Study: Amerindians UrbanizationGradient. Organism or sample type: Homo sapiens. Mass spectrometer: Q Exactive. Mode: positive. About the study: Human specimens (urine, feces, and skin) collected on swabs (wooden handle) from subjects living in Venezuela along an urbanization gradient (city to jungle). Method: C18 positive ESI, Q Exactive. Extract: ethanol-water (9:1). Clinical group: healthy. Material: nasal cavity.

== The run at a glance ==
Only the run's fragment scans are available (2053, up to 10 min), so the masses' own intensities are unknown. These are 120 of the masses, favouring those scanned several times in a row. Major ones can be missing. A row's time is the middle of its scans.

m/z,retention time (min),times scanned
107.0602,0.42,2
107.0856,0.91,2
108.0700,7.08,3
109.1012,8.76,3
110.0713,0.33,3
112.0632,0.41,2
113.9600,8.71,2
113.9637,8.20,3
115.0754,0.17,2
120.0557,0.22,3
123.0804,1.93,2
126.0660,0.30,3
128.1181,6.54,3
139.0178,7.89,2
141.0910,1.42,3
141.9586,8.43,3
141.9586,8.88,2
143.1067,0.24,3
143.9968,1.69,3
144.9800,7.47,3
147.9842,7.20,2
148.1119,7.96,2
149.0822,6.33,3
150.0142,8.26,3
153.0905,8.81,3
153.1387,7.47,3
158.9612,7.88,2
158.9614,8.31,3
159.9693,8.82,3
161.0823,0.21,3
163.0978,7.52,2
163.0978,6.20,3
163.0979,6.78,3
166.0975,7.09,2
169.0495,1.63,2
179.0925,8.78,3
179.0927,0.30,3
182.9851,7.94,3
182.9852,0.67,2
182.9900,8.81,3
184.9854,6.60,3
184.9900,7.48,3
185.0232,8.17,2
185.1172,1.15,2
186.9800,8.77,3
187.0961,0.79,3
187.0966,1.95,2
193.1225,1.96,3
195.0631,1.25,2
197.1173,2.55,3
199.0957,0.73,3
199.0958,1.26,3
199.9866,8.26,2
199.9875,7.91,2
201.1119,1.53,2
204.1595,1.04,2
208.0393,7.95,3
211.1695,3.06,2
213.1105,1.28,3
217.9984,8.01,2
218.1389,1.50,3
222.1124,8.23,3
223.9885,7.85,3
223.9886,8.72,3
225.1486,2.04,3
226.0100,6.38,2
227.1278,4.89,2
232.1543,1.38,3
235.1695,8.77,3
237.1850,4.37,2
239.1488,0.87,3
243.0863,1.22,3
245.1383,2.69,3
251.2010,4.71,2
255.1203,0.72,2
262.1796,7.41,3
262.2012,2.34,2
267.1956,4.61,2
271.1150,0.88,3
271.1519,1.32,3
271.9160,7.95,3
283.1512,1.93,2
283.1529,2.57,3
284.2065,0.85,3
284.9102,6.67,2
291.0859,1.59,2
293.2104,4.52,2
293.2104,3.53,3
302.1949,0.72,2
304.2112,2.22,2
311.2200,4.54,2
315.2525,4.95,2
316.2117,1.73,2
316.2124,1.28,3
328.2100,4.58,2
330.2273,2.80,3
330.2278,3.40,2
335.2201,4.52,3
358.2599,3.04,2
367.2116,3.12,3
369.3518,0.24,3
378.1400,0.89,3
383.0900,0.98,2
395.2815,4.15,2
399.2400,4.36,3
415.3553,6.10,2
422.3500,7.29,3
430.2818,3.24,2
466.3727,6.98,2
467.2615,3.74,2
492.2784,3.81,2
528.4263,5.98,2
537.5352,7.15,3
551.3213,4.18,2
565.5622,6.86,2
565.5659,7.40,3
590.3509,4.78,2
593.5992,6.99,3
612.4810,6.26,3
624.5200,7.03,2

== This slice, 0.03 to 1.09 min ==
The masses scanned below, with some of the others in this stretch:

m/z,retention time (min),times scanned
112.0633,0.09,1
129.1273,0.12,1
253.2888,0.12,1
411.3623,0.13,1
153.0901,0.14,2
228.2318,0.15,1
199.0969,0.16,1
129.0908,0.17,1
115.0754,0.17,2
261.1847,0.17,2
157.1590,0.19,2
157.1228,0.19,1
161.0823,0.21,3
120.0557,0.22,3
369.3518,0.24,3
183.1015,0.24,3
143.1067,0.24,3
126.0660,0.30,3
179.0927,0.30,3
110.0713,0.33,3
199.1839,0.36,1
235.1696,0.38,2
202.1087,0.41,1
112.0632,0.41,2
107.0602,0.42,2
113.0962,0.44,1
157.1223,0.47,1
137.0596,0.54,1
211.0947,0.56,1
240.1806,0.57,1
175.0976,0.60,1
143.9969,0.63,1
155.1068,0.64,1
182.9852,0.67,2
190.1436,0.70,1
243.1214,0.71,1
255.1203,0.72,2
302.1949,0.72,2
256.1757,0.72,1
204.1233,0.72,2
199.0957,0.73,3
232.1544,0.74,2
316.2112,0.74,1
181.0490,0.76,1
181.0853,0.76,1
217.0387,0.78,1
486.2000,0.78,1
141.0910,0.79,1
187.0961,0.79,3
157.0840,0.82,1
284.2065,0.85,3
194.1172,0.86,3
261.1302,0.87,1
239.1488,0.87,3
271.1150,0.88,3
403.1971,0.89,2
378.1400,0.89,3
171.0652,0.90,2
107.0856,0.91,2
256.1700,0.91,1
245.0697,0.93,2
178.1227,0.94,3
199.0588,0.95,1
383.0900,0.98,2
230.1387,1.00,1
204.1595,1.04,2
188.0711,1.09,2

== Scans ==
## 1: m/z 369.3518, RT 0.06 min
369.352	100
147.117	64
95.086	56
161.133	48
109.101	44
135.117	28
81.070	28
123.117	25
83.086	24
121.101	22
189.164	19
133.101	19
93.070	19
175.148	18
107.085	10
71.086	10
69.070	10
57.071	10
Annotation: Ion formula C27H45+; adduct and structure open. Confidence 1.00.
Assigned peaks:
- 369.352 precursor
- 189.164 C14H21+
- 175.148 C13H19+
- 161.133 C12H17+
- 147.117 C11H15+
- 135.117 C10H15+
- 123.117 C9H15+
- 109.101 C8H13+
- 107.085 C8H11+
- 95.086 C7H11+
- 93.070 C7H9+
- 83.086 C6H11+
- 81.070 C6H9+
- 71.086 C5H11+
- 69.070 C5H9+
- 57.071 C4H9+

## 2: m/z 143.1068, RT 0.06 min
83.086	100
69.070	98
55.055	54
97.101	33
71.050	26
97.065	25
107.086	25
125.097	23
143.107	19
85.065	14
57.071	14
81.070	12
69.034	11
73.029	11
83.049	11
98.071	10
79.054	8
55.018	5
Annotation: C8H15O2+; most likely C8H14O2 as [M+H]+. No structure assigned. Confidence 0.81.
Chance of each structure for C8H14O2 [M+H]+:
- CCCC1CCCC(=O)O1 (10%)
- not listed (90%)
Assigned peaks:
- 143.107 precursor
- 107.086 C8H11+ (2 H2O lost)
- 97.101 C7H13+ (CH2O2 lost)
- 97.065 C6H9O+ (C2H6O lost)
- 85.065 C5H9O+ (C3H6O lost)
- 83.086 C6H11+ (C2H4O2 lost)
- 83.049 C5H7O+ (C3H8O lost)
- 81.070 C6H9+ (C2H6O2 lost)
- 79.054 C6H7+
- 73.029 C3H5O2+ (C5H10 lost)
- 71.050 C4H7O+ (C4H8O lost)
- 69.070 C5H9+ (C3H6O2 lost)
- 69.034 C4H5O+ (C4H10O lost)
- 57.071 C4H9+ (C4H6O2 lost)
- 55.055 C4H7+ (C4H8O2 lost)
- 55.018 C3H3O+ (C5H12O lost)

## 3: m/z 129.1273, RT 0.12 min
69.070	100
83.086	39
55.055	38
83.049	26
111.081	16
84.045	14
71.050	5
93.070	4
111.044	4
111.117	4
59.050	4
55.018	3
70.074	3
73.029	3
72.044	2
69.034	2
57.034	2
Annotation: C8H17O+; most likely C8H16O as [M+H]+. No structure assigned. Confidence 0.95.
Chance of each structure for C8H16O [M+H]+:
- 1-Octen-3-ol, C=CC(O)CCCCC (11%)
- 3,4-dimethylhexanal, CCC(C)C(C)CC=O (3%)
- not listed (86%)
Assigned peaks:
- 83.086 C6H11+ (C2H6O lost)
- 71.050 C4H7O+ (C4H10 lost)
- 69.070 C5H9+ (C3H8O lost)
- 55.055 C4H7+ (C4H10O lost)

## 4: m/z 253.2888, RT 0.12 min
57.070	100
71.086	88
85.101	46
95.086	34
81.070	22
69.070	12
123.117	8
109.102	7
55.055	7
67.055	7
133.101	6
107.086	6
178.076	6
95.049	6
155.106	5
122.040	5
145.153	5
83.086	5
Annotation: Ion formula C18H37+; adduct and structure open. Confidence 1.00.
Assigned peaks:
- 85.101 C6H13+
- 83.086 C6H11+
- 71.086 C5H11+
- 69.070 C5H9+
- 57.070 C4H9+
- 55.055 C4H7+

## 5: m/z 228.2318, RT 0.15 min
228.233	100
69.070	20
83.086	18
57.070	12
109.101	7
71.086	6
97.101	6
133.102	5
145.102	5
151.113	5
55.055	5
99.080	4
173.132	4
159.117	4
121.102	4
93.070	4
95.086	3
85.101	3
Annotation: Ion formula C14H30NO+; adduct and structure open. Confidence 0.95.
Assigned peaks:
- 228.233 precursor
- 109.101 C8H13+
- 99.080 C6H11O+
- 97.101 C7H13+
- 95.086 C7H11+
- 93.070 C7H9+
- 85.101 C6H13+
- 83.086 C6H11+
- 71.086 C5H11+
- 69.070 C5H9+
- 57.070 C4H9+
- 55.055 C4H7+

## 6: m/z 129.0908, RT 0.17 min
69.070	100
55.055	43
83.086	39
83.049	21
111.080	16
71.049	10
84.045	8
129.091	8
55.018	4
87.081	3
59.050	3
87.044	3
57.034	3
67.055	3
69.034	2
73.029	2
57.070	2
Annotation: C7H13O2+; most likely C7H12O2 as [M+H]+. No structure assigned. Confidence 0.88.
Assigned peaks:
- 129.091 precursor
- 111.080 C7H11O+ (H2O lost)
- 83.086 C6H11+ (CH2O2 lost)
- 83.049 C5H7O+ (C2H6O lost)
- 71.049 C4H7O+ (C3H6O lost)
- 69.070 C5H9+ (C2H4O2 lost)
- 55.055 C4H7+ (C3H6O2 lost)
- 55.018 C3H3O+ (C4H10O lost)

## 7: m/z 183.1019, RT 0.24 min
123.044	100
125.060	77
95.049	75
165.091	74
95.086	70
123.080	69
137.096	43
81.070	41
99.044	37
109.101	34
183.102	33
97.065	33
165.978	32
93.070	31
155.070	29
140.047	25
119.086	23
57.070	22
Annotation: Ion formula C10H15O3+; adduct and structure open. Confidence 1.00.
Assigned peaks:
- 183.102 precursor
- 165.091 C10H13O2+ (H2O lost)
- 155.070 C8H11O3+ (C2H4 lost)
- 140.047 C7H8O3+•
- 137.096 C9H13O+ (CH2O2 lost)
- 125.060 C7H9O2+ (C3H6O lost)
- 123.044 C7H7O2+ (C3H8O lost)
- 119.086 C9H11+ (CH2O2 + H2O lost)
- 109.101 C8H13+ (C2H2O3 lost)
- 99.044 C5H7O2+ (C5H8O lost)
- 97.065 C6H9O+ (C4H6O2 lost)
- 95.086 C7H11+ (C3H4O3 lost)
- 95.049 C6H7O+ (C4H8O2 lost)
- 93.070 C7H9+ (C3H6O3 lost)
- 81.070 C6H9+
- 57.070 C4H9+

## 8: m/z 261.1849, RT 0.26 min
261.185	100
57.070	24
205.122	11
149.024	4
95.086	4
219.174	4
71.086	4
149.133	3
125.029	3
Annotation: Ion formula C17H25O2+; adduct and structure open. Confidence 0.99.
Chance of each structure for C17H24O2 [M+H]+:
- 1-(3,5-ditert-butyl-4-hydroxyphenyl)prop-2-en-1-one, C=CC(=O)c1cc(C(C)(C)C)c(O)c(C(C)(C)C)c1 (8%)
- 6,8-ditert-butyl-3,4-dihydrochromen-2-one, CC(C)(C)c1cc2c(c(C(C)(C)C)c1)OC(=O)CC2 (3%)
- CC(=O)c1cc(C(C)(C)C)c(C=O)c(C(C)(C)C)c1 (in silico) (3%)
- not listed (86%)
Assigned peaks:
- 261.185 precursor
- 219.174 C15H23O+ (C2H2O lost)
- 205.122 C13H17O2+ (C4H8 lost)
- 149.133 C11H17+
- 95.086 C7H11+
- 71.086 C5H11+
- 57.070 C4H9+

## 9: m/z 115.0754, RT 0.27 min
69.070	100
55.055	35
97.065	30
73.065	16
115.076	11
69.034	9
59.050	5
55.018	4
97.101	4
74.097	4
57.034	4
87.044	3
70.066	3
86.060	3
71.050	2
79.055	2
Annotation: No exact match. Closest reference: Mevalolactone, CC1(O)CCOC(=O)C1 ([M+H]+ 131.0703), shifted by -15.9949 (-O). So [M+H]+ of C6H10O2. Probably one oxygen fewer (a deoxy form); the site is not known. The scaffold is a hypothesis.
Assigned peaks:
- 115.076 precursor
- 97.065 C6H9O+ (H2O lost)
- 87.044 C4H7O2+ (C2H4 lost)
- 79.055 C6H7+ (2 H2O lost)
- 73.065 C4H9O+ (C2H2O lost)
- 71.050 C4H7O+ (C2H4O lost)
- 69.070 C5H9+ (CH2O2 lost)
- 69.034 C4H5O+ (C2H6O lost)
- 59.050 C3H7O+ (C3H4O lost)
- 55.055 C4H7+ (C2H4O2 lost)

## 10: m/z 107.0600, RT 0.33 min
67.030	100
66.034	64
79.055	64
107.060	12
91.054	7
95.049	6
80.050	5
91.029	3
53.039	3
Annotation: Ion formula C6H7N2+; adduct and structure open. Confidence 1.00.
Assigned peaks:
- 107.060 precursor
- 80.050 C5H6N+ (HCN lost)
- 67.030 C3H3N2+ (C3H4 lost)
- 66.034 C4H4N+ (C2H3N lost)

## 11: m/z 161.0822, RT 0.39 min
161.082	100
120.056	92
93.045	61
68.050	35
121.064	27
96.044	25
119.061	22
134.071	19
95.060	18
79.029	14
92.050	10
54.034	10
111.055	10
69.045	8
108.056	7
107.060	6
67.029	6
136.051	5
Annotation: Ion formula C8H9N4+; adduct and structure open. Confidence 1.00.
Assigned peaks:
- 161.082 precursor
- 134.071 C7H8N3+ (HCN lost)
- 121.064 C6H7N3+•
- 120.056 C6H6N3+ (C2H3N lost)
- 119.061 C7H7N2+ (CH2N2 lost)
- 108.056 C5H6N3+ (C3H3N lost)
- 107.060 C6H7N2+ (C2H2N2 lost)
- 95.060 C5H7N2+ (C3H2N2 lost)
- 93.045 C5H5N2+ (C3H4N2 lost)
- 92.050 C6H6N+ (C2H3N3 lost)
- 79.029 C4H3N2+ (C4H6N2 lost)
- 69.045 C3H5N2+ (C5H4N2 lost)
- 68.050 C4H6N+ (C4H3N3 lost)
- 67.029 C3H3N2+ (C5H6N2 lost)
- 54.034 C3H4N+

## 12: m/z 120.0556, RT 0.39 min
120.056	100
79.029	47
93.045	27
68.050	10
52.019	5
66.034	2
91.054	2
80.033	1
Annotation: Ion formula C6H6N3+; adduct and structure open. Confidence 1.00.
Assigned peaks:
- 120.056 precursor
- 93.045 C5H5N2+ (HCN lost)
- 79.029 C4H3N2+ (C2H3N lost)
- 66.034 C4H4N+ (C2H2N2 lost)
- 52.019 C3H2N+ (C3H4N2 lost)

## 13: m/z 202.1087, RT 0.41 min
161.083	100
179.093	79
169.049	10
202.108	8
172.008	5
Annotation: Ion formula C10H12N5+; adduct and structure open. Confidence 0.99.
Assigned peaks:
- 202.108 precursor
- 161.083 C8H9N4+ (C2H3N lost)

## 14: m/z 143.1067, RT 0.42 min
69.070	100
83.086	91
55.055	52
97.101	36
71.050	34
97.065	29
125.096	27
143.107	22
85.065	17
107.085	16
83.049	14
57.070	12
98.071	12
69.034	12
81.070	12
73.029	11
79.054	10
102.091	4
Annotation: C8H15O2+; most likely C8H14O2 as [M+H]+. No structure assigned. Confidence 0.81.
Chance of each structure for C8H14O2 [M+H]+:
- CCCC1CCCC(=O)O1 (10%)
- not listed (90%)
Assigned peaks:
- 143.107 precursor
- 107.085 C8H11+ (2 H2O lost)
- 97.101 C7H13+ (CH2O2 lost)
- 97.065 C6H9O+ (C2H6O lost)
- 85.065 C5H9O+ (C3H6O lost)
- 83.086 C6H11+ (C2H4O2 lost)
- 83.049 C5H7O+ (C3H8O lost)
- 81.070 C6H9+ (C2H6O2 lost)
- 79.054 C6H7+
- 73.029 C3H5O2+ (C5H10 lost)
- 71.050 C4H7O+ (C4H8O lost)
- 69.070 C5H9+ (C3H6O2 lost)
- 69.034 C4H5O+ (C4H10O lost)
- 57.070 C4H9+ (C4H6O2 lost)
- 55.055 C4H7+ (C4H8O2 lost)

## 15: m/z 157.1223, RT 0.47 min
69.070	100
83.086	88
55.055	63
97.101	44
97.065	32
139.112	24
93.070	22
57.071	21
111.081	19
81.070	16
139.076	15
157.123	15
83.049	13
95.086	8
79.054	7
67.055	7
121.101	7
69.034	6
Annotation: C9H17O2+; most likely C9H16O2 as [M+H]+. No structure assigned. Confidence 0.97.
Chance of each structure for C9H16O2 [M+H]+:
- Hept-trans-2-en-1-yl acetate, CCCCC=CCOC(C)=O (7%)
- hex-2-en-1-yl propanoate, CCCC=CCOC(=O)CC (6%)
- Delta-nonalactone, CCCCC1CCCC(=O)O1 (4%)
- Allyl hexanoate, C=CCOC(=O)CCCCC (3%)
- not listed (80%)
Assigned peaks:
- 157.123 precursor
- 139.112 C9H15O+ (H2O lost)
- 111.081 C7H11O+ (C2H6O lost)
- 97.101 C7H13+ (C2H4O2 lost)
- 97.065 C6H9O+ (C3H8O lost)
- 95.086 C7H11+ (C2H6O2 lost)
- 93.070 C7H9+
- 83.086 C6H11+ (C3H6O2 lost)
- 83.049 C5H7O+ (C4H10O lost)
- 81.070 C6H9+ (C3H8O2 lost)
- 79.054 C6H7+
- 69.070 C5H9+ (C4H8O2 lost)
- 69.034 C4H5O+ (C5H12O lost)
- 67.055 C5H7+ (C4H10O2 lost)
- 57.071 C4H9+
- 55.055 C4H7+

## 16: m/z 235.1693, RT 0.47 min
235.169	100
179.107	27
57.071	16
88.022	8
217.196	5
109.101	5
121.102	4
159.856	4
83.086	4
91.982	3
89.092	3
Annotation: C15H23O2+; most likely C15H22O2 as [M+H]+. No structure assigned. Confidence 0.96.
Chance of each structure for C15H22O2 [M+H]+:
- 3,5-Ditert-butyl-4-hydroxybenzaldehyde, CC(C)(C)c1cc(C=O)cc(C(C)(C)C)c1O (38%)
- 3,5-Di-tert-butylsalicylaldehyde, CC(C)(C)c1cc(C=O)c(O)c(C(C)(C)C)c1 (6%)
- not listed (56%)
Assigned peaks:
- 235.169 precursor
- 179.107 C11H15O2+ (C4H8 lost)
- 109.101 C8H13+
- 83.086 C6H11+
- 57.071 C4H9+

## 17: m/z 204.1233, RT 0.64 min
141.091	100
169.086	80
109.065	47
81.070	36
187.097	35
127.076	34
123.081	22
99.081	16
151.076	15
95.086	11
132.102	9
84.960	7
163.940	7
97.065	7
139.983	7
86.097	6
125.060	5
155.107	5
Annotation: Ion formula C9H18NO4+; adduct and structure open. Confidence 1.00.
Assigned peaks:
- 187.097 C9H15O4+ (NH3 lost)
- 169.086 C9H13O3+ (H2O + NH3 lost)
- 151.076 C9H11O2+ (2 H2O + NH3 lost)
- 141.091 C8H13O2+ (CH5NO2 lost)
- 127.076 C7H11O2+ (C2H7NO2 lost)
- 125.060 C7H9O2+
- 109.065 C7H9O+
- 99.081 C6H11O+
- 97.065 C6H9O+
- 95.086 C7H11+
- 81.070 C6H9+

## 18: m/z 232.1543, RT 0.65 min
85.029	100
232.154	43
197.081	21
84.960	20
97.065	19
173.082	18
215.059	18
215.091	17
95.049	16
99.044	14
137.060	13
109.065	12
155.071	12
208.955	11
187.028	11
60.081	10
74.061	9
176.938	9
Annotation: CAR 4:0, C11H21NO4, [M+H]+; acylcarnitine by its class-specific fragments.
Assigned peaks:
- 232.154 precursor
- 173.082 C8H13O4+ (C3H9N lost)
- 155.071 C8H11O3+
- 137.060 C8H9O2+
- 109.065 C7H9O+
- 99.044 C5H7O2+
- 97.065 C6H9O+
- 95.049 C6H7O+
- 85.029 C4H5O2+
- 74.061 C3H8NO+
- 60.081 C3H10N+

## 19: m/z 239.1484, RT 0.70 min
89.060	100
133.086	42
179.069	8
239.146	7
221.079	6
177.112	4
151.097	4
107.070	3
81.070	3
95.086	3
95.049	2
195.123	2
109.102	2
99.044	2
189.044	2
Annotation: Ion formula C10H23O6+; adduct and structure open. Confidence 1.00. Likely class: Organooxygen compounds. May be an in-source fragment.
Assigned peaks:
- 239.146 precursor
- 89.060 C4H9O2+

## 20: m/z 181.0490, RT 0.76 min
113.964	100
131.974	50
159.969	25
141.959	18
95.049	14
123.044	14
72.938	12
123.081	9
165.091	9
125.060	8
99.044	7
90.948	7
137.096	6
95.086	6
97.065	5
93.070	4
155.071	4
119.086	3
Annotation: Ion formula probably C9H9O4+. May be an in-source fragment. Some main peaks are unassigned, so the spectrum may be mixed.

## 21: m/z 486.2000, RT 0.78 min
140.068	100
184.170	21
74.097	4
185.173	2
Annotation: Formula candidates: C26H29N3NaO5+, score 0.08. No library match.

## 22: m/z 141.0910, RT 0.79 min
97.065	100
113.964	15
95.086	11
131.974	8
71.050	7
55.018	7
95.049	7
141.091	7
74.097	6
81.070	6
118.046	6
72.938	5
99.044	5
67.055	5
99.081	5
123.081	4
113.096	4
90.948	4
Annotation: Ion formula C8H13O2+; adduct and structure open. Confidence 1.00.
Chance of each structure for C8H12O2 [M+H]+:
- ethenyl hex-2-enoate, C=COC(=O)C=CCCC (23%)
- 6-ethenoxyhex-1-en-3-one, C=COCCCC(=O)C=C (7%)
- CCCC=CC(=O)CC=O (in silico) (5%)
- 5-oxooct-6-enal, CC=CC(=O)CCCC=O (4%)
- ethenyl 4-methylpent-2-enoate, C=COC(=O)C=CC(C)C (4%)
- not listed (57%)
Assigned peaks:
- 141.091 precursor
- 99.081 C6H11O+ (C2H2O lost)
- 99.044 C5H7O2+ (C3H6 lost)
- 97.065 C6H9O+ (C2H4O lost)
- 95.086 C7H11+ (CH2O2 lost)
- 95.049 C6H7O+ (C2H6O lost)
- 81.070 C6H9+ (C2H4O2 lost)
- 71.050 C4H7O+ (C4H6O lost)
- 67.055 C5H7+ (C3H6O2 lost)
- 55.018 C3H3O+ (C5H10O lost)

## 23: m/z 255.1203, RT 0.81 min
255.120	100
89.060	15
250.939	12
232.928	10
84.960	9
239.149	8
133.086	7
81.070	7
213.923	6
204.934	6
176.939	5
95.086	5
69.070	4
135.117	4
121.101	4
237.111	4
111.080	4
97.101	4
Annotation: C11H20NaO5+; most likely C11H20O5 as [M+Na]+. No structure assigned. Confidence 0.94.
Assigned peaks:
- 255.120 precursor
- 237.111 C11H18NaO4+ (H2O lost)
- 135.117 C10H15+
- 111.080 C7H11O+
- 97.101 C7H13+
- 95.086 C7H11+
- 89.060 C4H9O2+
- 81.070 C6H9+
- 69.070 C5H9+

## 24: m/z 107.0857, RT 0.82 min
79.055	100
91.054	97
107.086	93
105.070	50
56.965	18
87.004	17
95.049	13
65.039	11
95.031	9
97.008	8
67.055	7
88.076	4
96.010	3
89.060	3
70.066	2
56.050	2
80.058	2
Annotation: Ion formula C8H11+; adduct and structure open. May be an in-source fragment. Confidence 0.99.
Assigned peaks:
- 107.086 precursor
- 91.054 C7H7+ (CH4 lost)
- 79.055 C6H7+ (C2H4 lost)
- 67.055 C5H7+ (C3H4 lost)
- 65.039 C5H5+ (C3H6 lost)

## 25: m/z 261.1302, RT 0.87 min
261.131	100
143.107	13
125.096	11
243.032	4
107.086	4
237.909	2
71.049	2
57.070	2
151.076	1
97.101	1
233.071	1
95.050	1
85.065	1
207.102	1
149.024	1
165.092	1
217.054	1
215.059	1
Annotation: [M+Na]+ of C10H22O6, probably pentaethylene glycol, OCCOCCOCCOCCOCCO. This ion alone may not settle the call. Confidence 0.71.
Assigned peaks:
- 261.131 precursor
- 165.092 C10H13O2+
- 151.076 C9H11O2+
- 143.107 C8H15O2+
- 107.086 C8H11+
- 97.101 C7H13+
- 95.050 C6H7O+
- 85.065 C5H9O+
- 71.049 C4H7O+
- 57.070 C4H9+

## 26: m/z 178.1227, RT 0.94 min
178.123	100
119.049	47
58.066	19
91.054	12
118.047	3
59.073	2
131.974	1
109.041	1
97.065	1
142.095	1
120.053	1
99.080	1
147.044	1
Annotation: Ion formula C11H16NO+; adduct and structure open. Confidence 1.00.
Chance of each structure for C11H16NO [M]+:
- (3-formylphenyl)methyl-trimethylazanium, C[N+](C)(C)Cc1cccc(C=O)c1 (30%)
- (2-formylphenyl)methyl-trimethylazanium, C[N+](C)(C)Cc1ccccc1C=O (27%)
- trimethyl(phenacyl)azanium, C[N+](C)(C)CC(=O)c1ccccc1 (16%)
- (4-formylphenyl)methyl-trimethylazanium, C[N+](C)(C)Cc1ccc(C=O)cc1 (4%)
- not listed (23%)
Assigned peaks:
- 178.123 precursor
- 119.049 C8H7O+ (C3H9N lost)
- 91.054 C7H7+ (C4H9NO lost)
- 58.066 C3H8N+

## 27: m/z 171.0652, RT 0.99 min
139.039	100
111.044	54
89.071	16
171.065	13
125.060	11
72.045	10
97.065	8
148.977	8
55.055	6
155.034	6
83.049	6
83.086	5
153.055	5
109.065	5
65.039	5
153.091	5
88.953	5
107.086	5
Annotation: Ion formula C8H11O4+; adduct and structure open. Confidence 1.00.
Assigned peaks:
- 171.065 precursor
- 155.034 C7H7O4+ (CH4 lost)
- 153.055 C8H9O3+ (H2O lost)
- 139.039 C7H7O3+ (CH4O lost)
- 125.060 C7H9O2+ (CH2O2 lost)
- 111.044 C6H7O2+ (C2H4O2 lost)
- 109.065 C7H9O+ (CH2O3 lost)
- 97.065 C6H9O+ (C2H2O3 lost)
- 83.086 C6H11+ (C2O4 lost)
- 83.049 C5H7O+ (C3H4O3 lost)
- 65.039 C5H5+
- 55.055 C4H7+

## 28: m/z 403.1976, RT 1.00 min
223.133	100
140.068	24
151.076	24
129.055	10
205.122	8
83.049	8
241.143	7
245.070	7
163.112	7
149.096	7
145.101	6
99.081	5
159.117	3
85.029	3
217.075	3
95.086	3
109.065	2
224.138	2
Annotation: C19H31O9+; most likely C19H30O9 as [M+H]+. No structure assigned. Confidence 0.94.
Assigned peaks:
- 241.143 C13H21O4+
- 223.133 C13H19O3+
- 205.122 C13H17O2+
- 163.112 C11H15O+
- 151.076 C9H11O2+
- 149.096 C10H13O+
- 145.101 C11H13+
- 129.055 C6H9O3+
- 99.081 C6H11O+
- 83.049 C5H7O+

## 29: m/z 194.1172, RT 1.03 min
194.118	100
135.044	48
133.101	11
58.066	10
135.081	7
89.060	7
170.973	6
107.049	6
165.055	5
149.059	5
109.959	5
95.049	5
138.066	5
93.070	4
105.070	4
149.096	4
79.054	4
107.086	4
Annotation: Ion formula C11H16NO2+; adduct and structure open. Confidence 1.00.
Assigned peaks:
- 194.118 precursor
- 149.096 C10H13O+ (CH3NO lost)
- 149.059 C9H9O2+ (C2H7N lost)
- 135.044 C8H7O2+ (C3H9N lost)
- 107.086 C8H11+ (C3H5NO2 lost)
- 107.049 C7H7O+ (C4H9NO lost)
- 105.070 C8H9+ (C3H7NO2 lost)
- 95.049 C6H7O+ (C5H9NO lost)
- 93.070 C7H9+
- 79.054 C6H7+
- 58.066 C3H8N+

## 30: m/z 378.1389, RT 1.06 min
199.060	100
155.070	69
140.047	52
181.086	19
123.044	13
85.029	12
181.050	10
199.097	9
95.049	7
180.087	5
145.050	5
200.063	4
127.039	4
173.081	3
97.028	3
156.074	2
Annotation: Glucosyringic acid, COc1cc(C(=O)O)cc(OC)c1OC1OC(CO)C(O)C(O)C1O or a close isomer (C15H20O10, [M+NH4]+). Confidence 0.94.
Chance of each structure for C15H20O10 [M+NH4]+:
- Glucosyringic acid, COc1cc(C(=O)O)cc(OC)c1OC1OC(CO)C(O)C(O)C1O (40%)
- Benzoic acid + 1O, 2MeO, O-Hex, COc1cc(C(=O)OC2OC(CO)C(O)C(O)C2O)cc(OC)c1O (12%)
- not listed (48%)
Assigned peaks:
- 199.097 C10H15O4+
- 199.060 C9H11O5+
- 181.086 C10H13O3+
- 181.050 C9H9O4+
- 180.087 C6H14NO5+
- 155.070 C8H11O3+
- 145.050 C6H9O4+
- 140.047 C7H8O3+•
- 123.044 C7H7O2+
- 95.049 C6H7O+
- 85.029 C4H5O2+

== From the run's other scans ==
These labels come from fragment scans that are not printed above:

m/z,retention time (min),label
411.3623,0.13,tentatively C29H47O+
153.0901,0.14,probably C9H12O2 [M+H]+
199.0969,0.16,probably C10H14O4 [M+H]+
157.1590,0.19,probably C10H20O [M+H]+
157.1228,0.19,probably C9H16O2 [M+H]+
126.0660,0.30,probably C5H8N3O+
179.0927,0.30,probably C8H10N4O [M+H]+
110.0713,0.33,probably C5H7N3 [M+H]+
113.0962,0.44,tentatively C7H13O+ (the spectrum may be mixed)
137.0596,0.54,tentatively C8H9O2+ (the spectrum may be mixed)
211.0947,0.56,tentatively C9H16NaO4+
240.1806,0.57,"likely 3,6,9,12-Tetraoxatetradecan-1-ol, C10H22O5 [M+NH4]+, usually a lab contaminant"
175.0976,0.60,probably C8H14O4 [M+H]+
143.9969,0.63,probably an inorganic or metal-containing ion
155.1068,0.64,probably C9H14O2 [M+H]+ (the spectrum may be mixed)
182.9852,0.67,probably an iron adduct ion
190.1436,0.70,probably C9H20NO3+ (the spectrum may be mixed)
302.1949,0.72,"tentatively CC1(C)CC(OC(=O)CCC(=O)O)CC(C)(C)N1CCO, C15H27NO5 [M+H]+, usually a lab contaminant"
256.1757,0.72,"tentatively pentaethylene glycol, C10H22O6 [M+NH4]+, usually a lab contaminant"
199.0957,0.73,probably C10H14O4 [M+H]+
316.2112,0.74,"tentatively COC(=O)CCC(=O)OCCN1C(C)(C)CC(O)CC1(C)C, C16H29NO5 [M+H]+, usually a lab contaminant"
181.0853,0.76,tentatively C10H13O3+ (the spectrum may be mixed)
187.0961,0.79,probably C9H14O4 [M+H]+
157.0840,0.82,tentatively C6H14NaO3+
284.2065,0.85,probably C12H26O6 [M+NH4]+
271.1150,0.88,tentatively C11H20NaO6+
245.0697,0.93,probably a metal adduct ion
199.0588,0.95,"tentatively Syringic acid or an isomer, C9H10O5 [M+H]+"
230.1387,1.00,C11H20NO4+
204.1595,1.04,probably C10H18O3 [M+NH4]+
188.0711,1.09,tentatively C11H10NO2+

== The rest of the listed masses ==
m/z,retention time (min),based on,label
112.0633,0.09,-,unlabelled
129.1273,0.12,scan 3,probably C8H16O [M+H]+
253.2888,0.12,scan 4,C18H37+
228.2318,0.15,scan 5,C14H30NO+
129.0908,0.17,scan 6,probably C7H12O2 [M+H]+
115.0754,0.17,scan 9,probably C6H10O2 [M+H]+
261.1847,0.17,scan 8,C17H25O2+
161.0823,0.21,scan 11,C8H9N4+
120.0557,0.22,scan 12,C6H6N3+
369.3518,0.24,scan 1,C27H45+
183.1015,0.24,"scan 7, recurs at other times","C10H15O3+ (perhaps background, or a peak's tail)"
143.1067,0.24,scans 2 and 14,probably C8H14O2 [M+H]+
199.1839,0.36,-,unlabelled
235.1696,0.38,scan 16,probably C15H22O2 [M+H]+
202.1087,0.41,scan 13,C10H12N5+
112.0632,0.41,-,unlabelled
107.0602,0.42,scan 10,C6H7N2+
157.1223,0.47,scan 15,probably C9H16O2 [M+H]+
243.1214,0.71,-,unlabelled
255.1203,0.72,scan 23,probably C11H20O5 [M+Na]+
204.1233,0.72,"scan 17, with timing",probably [M+NH4]+ of the molecule that gives 187.0961 (C9H14O4)
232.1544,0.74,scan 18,"CAR 4:0, C11H21NO4 [M+H]+"
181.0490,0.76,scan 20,tentatively C9H9O4+ (the spectrum may be mixed)
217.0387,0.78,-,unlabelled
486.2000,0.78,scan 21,unlabelled
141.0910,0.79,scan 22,C8H13O2+
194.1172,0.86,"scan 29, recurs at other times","C11H16NO2+ (perhaps background, or a peak's tail)"
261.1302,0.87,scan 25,"likely pentaethylene glycol, C10H22O6 [M+Na]+, usually a lab contaminant"
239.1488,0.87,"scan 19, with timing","probably [M+H]+ of the molecule that gives 261.1302 (likely pentaethylene glycol), usually a lab contaminant"
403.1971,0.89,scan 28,probably C19H30O9 [M+H]+
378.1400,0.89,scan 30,"Glucosyringic acid or an isomer, C15H20O10 [M+NH4]+"
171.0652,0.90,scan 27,C8H11O4+
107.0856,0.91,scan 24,C8H11+
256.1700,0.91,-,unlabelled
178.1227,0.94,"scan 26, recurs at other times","C11H16NO+ (perhaps background, or a peak's tail)"
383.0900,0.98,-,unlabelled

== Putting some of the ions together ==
- At 0.79 min, 2 masses probably come from one molecule, C9H14O4: 187.0961 [M+H]+ and 204.1233 [M+NH4]+.
- At 0.87 min, 2 masses probably come from one molecule, likely pentaethylene glycol (C10H22O6), usually a lab contaminant: 261.1302 [M+Na]+ and 239.1488 [M+H]+.